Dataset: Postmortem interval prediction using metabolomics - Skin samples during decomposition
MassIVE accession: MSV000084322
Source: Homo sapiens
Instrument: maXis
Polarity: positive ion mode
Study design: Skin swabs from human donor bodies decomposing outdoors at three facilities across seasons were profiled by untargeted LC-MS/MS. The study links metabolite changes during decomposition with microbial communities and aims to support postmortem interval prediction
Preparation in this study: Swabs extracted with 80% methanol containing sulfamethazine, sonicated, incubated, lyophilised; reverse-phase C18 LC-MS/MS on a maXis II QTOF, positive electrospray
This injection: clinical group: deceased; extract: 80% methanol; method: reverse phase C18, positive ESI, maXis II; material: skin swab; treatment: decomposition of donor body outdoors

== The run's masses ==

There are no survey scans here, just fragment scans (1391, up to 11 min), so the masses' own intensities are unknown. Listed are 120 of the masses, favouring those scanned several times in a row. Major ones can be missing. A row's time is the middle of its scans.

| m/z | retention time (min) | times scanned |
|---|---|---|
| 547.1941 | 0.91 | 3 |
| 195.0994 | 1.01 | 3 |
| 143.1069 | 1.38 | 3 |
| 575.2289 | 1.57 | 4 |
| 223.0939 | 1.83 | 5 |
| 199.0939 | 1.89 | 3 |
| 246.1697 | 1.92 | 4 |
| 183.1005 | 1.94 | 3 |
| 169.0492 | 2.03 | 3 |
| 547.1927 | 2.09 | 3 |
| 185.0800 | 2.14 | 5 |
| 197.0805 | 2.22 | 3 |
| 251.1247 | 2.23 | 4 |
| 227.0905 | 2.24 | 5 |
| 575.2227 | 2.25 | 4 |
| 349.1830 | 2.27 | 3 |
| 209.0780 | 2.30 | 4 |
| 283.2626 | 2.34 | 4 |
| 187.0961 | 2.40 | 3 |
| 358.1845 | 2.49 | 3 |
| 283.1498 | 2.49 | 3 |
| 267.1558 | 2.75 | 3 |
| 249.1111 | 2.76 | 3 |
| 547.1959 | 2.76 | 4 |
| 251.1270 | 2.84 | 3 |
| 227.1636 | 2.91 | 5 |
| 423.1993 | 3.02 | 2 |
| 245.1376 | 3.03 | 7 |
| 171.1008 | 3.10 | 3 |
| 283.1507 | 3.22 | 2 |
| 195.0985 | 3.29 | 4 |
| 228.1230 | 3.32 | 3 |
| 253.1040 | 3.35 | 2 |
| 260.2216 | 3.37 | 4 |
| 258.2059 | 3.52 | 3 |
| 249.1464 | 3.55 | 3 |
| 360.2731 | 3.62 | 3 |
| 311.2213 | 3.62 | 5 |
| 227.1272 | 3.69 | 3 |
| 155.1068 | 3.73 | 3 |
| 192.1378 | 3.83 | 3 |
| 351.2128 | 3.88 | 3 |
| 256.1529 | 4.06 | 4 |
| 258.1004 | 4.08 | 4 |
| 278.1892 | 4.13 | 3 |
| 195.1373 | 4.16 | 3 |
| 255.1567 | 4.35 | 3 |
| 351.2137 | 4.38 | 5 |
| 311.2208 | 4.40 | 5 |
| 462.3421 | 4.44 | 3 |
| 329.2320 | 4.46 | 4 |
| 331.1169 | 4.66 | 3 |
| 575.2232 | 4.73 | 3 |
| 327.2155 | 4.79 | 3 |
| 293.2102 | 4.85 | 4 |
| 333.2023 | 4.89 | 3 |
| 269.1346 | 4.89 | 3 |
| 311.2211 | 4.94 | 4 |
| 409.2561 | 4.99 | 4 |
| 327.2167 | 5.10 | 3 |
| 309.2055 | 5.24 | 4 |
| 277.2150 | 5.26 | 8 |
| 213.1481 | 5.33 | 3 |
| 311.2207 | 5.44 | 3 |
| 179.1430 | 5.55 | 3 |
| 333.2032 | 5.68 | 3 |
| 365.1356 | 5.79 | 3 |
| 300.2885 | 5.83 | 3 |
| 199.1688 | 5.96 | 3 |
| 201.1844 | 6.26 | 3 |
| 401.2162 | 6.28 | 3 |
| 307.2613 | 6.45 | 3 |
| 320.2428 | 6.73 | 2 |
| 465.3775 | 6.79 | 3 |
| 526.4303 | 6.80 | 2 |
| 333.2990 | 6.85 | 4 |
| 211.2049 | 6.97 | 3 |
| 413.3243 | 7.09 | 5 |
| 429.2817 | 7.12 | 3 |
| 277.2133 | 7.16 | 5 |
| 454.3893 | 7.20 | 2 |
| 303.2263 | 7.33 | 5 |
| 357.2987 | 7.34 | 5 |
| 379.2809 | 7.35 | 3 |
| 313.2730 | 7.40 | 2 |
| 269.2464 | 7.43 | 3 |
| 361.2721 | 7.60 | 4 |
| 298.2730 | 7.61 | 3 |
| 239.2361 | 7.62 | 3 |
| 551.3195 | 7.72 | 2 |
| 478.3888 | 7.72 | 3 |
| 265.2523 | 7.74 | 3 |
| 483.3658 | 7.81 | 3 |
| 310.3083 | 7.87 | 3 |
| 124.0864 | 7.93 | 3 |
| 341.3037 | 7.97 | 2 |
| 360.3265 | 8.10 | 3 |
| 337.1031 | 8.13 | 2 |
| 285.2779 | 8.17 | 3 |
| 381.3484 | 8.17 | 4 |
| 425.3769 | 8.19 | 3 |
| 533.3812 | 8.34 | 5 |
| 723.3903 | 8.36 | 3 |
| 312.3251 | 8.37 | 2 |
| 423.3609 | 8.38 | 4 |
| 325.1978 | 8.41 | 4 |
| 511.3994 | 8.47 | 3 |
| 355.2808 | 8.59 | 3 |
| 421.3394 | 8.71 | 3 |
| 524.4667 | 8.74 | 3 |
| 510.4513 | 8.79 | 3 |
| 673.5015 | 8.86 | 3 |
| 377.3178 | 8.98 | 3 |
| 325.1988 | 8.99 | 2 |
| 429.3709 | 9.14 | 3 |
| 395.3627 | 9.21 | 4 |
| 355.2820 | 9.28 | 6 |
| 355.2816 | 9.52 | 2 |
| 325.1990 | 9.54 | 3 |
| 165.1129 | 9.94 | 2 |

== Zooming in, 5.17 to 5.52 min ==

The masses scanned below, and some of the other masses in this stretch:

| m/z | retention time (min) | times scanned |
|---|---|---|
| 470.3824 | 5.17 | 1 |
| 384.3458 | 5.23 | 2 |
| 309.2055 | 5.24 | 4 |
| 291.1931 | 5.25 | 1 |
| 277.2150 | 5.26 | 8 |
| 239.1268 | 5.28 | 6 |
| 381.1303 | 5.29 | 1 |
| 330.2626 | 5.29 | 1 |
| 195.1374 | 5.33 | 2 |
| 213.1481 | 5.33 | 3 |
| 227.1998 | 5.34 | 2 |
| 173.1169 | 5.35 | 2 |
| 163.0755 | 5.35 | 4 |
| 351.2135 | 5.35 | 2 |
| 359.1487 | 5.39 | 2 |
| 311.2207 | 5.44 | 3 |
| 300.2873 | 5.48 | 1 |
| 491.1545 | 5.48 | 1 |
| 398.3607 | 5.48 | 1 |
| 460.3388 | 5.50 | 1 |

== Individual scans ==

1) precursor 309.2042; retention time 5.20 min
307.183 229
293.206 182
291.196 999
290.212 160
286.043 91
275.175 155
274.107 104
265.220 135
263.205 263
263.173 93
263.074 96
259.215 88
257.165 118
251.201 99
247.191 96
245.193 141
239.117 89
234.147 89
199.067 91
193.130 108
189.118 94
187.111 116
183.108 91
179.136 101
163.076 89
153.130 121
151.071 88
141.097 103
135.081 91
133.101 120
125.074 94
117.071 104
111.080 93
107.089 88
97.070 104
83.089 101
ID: Best ion formula, uncertain: C18H29O4+. A better scan would help confirm this. Much of the strong signal is not assigned to this ion.

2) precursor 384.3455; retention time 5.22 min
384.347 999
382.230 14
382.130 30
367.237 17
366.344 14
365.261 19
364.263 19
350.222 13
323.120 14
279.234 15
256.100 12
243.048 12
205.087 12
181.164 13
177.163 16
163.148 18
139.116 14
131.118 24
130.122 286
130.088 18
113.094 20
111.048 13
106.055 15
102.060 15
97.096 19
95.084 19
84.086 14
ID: Best ion formula, uncertain: C23H46NO3+.
Peaks:
95.084 C7H11+
130.088 C6H12NO2+
130.122 C7H16NO+
163.148 C12H19+
177.163 C13H21+
384.347 C23H46NO3+ precursor
Candidates for C23H45NO3 [M+H]+, with the chance of each:
Serinolamide A, CCCCCCCCCCCCCC=CCCC(=O)N(C)C(CO)COC, p=7%
2-ethyl-N-[7-(7-methyl-6-oxooctoxy)heptyl]pentanamide, CCCC(CC)C(=O)NCCCCCCCOCCCCCC(=O)C(C)C, p=6%
2-methyl-N-[7-(7-methyl-6-oxooctoxy)heptyl]hexanamide, CCCCC(C)C(=O)NCCCCCCCOCCCCCC(=O)C(C)C, p=5%
something else, p=82%

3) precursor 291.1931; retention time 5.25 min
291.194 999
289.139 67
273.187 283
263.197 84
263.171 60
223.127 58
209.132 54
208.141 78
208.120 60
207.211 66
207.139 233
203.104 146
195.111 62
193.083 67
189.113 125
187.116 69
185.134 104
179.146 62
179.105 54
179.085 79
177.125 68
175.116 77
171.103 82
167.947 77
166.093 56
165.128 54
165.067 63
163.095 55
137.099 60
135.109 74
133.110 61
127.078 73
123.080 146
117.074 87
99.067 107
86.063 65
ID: Composition C18H27O3+; not identified further. A better scan would help confirm this.

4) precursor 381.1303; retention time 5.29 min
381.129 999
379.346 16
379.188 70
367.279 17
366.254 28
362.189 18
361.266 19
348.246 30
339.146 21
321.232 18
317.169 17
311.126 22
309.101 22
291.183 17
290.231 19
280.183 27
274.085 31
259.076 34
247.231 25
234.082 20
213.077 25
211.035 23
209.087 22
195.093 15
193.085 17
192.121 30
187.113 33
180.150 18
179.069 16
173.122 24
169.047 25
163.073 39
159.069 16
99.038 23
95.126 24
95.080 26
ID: Composition C20H22NaO6+; not identified further. Another ion of the same compound would help confirm this.

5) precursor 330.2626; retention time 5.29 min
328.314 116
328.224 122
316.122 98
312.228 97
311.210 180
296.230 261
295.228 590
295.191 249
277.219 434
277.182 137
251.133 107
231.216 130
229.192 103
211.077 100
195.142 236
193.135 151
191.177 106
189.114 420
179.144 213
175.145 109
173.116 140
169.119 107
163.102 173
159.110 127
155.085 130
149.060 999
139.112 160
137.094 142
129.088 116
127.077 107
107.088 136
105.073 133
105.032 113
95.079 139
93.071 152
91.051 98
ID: Best ion formula, uncertain: C18H36NO4+. Much of the strong signal is not assigned to this ion.

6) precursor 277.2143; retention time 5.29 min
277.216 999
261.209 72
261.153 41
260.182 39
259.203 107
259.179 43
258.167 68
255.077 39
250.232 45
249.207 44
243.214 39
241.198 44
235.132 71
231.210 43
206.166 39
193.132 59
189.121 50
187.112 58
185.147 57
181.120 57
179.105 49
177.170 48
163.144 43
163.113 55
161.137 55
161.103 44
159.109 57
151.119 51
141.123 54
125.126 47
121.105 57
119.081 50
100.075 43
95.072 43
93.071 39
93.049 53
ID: Best ion formula, uncertain: C18H29O2+.

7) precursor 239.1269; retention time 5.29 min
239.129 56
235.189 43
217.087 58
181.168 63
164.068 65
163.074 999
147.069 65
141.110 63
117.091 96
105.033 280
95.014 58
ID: C13H19O4+; most likely C13H18O4 as [M+H]+. No structure assigned.
Peaks:
95.014 C5H3O2+
105.033 C7H5O+
117.091 C6H13O2+
163.074 C10H11O2+
239.129 C13H19O4+ precursor

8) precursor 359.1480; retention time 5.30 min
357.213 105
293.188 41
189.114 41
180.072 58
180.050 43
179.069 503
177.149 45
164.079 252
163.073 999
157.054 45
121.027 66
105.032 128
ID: Composition C20H23O6+; not identified further. A better scan would help confirm this. Much of the strong signal is not assigned to this ion.

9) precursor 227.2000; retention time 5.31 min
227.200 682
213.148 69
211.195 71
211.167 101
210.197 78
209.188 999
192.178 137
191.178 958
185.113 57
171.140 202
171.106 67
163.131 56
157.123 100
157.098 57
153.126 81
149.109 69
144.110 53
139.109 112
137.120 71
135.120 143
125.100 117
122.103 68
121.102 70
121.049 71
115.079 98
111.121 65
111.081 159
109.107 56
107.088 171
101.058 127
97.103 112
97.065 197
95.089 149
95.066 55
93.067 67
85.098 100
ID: C14H27O2+; most likely C14H26O2 as [M+H]+. No structure assigned. A better scan would help confirm this.
Peaks:
97.065 C6H9O+
111.081 C7H11O+
121.102 C9H13+
153.126 C10H17O+
157.123 C9H17O2+
191.178 C14H23+
209.188 C14H25O+
227.200 C14H27O2+ precursor
Candidates for C14H26O2 [M+H]+, with the chance of each:
delta-Tetradecalactone, CCCCCCCCCC1CCCC(=O)O1, p=17%
something else, p=83%

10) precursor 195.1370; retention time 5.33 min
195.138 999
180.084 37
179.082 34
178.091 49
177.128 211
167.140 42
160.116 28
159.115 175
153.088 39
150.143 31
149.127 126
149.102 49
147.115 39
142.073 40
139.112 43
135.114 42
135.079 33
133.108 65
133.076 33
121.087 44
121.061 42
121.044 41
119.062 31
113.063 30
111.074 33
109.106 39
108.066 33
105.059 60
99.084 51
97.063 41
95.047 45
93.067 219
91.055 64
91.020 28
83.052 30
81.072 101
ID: Best ion formula, uncertain: C12H19O2+.

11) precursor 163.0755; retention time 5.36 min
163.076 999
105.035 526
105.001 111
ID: Composition C10H11O2+; not identified further. May be an in-source fragment.
Peaks:
105.035 C7H5O+
163.076 C10H11O2+ precursor

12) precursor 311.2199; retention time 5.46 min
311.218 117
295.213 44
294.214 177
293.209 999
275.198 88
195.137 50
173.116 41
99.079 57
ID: C18H31O4+; most likely C18H30O4 as [M+H]+. No structure assigned.
Peaks:
99.079 C6H11O+
173.116 C9H17O3+
195.137 C12H19O2+
275.198 C18H27O2+
293.209 C18H29O3+

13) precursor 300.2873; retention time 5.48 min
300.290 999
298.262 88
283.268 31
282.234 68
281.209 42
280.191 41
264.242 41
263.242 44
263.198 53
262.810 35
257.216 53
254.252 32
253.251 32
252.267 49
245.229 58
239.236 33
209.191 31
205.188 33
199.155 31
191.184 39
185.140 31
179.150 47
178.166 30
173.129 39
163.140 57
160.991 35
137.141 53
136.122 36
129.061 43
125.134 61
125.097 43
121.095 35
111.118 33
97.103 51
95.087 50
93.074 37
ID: Best ion formula, uncertain: C18H38NO2+.

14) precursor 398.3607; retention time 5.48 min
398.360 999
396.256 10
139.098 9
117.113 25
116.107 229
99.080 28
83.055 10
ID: C24H48NO3+; most likely C24H47NO3 as [M+H]+. No structure assigned.
Peaks:
99.080 C6H11O+
116.107 C6H14NO+
398.360 C24H48NO3+ precursor

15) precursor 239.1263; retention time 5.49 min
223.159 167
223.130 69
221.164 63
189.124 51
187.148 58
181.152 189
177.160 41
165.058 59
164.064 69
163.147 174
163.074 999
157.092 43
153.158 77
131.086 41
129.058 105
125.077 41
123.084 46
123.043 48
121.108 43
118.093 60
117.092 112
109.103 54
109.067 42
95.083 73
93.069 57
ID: C13H19O4+; most likely C13H18O4 as [M+H]+. No structure assigned. Likely class: Benzene and substituted derivatives. A better scan would help confirm this.
Peaks:
93.069 C7H9+
109.103 C8H13+
117.092 C6H13O2+
123.043 C7H7O2+
131.086 C10H11+
163.074 C10H11O2+

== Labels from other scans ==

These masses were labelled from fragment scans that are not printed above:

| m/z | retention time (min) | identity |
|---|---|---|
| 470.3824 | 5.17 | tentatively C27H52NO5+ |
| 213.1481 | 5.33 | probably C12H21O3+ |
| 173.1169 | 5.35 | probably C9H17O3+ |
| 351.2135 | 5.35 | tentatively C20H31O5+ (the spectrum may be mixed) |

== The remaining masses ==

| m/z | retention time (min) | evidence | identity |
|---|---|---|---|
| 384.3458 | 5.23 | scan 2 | tentatively C23H46NO3+ |
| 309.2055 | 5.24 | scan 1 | tentatively C18H29O4+ (the spectrum may be mixed) |
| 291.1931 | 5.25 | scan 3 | probably C18H27O3+ |
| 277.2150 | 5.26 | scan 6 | tentatively C18H29O2+ |
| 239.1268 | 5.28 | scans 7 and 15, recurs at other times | probably C13H18O4 [M+H]+ (perhaps background, or a peak's tail) |
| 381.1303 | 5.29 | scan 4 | probably C20H22NaO6+ |
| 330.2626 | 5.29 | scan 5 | tentatively C18H36NO4+ (the spectrum may be mixed) |
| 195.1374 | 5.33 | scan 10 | tentatively C12H19O2+ |
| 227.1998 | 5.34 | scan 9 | probably C14H26O2 [M+H]+ |
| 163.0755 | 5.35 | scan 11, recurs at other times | C10H11O2+ (perhaps background, or a peak's tail) |
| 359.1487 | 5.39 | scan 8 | probably C20H23O6+ (the spectrum may be mixed) |
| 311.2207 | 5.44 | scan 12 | probably C18H30O4 [M+H]+ |
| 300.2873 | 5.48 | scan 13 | tentatively C18H38NO2+ |
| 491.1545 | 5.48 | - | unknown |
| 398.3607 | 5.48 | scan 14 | probably C24H47NO3 [M+H]+ |
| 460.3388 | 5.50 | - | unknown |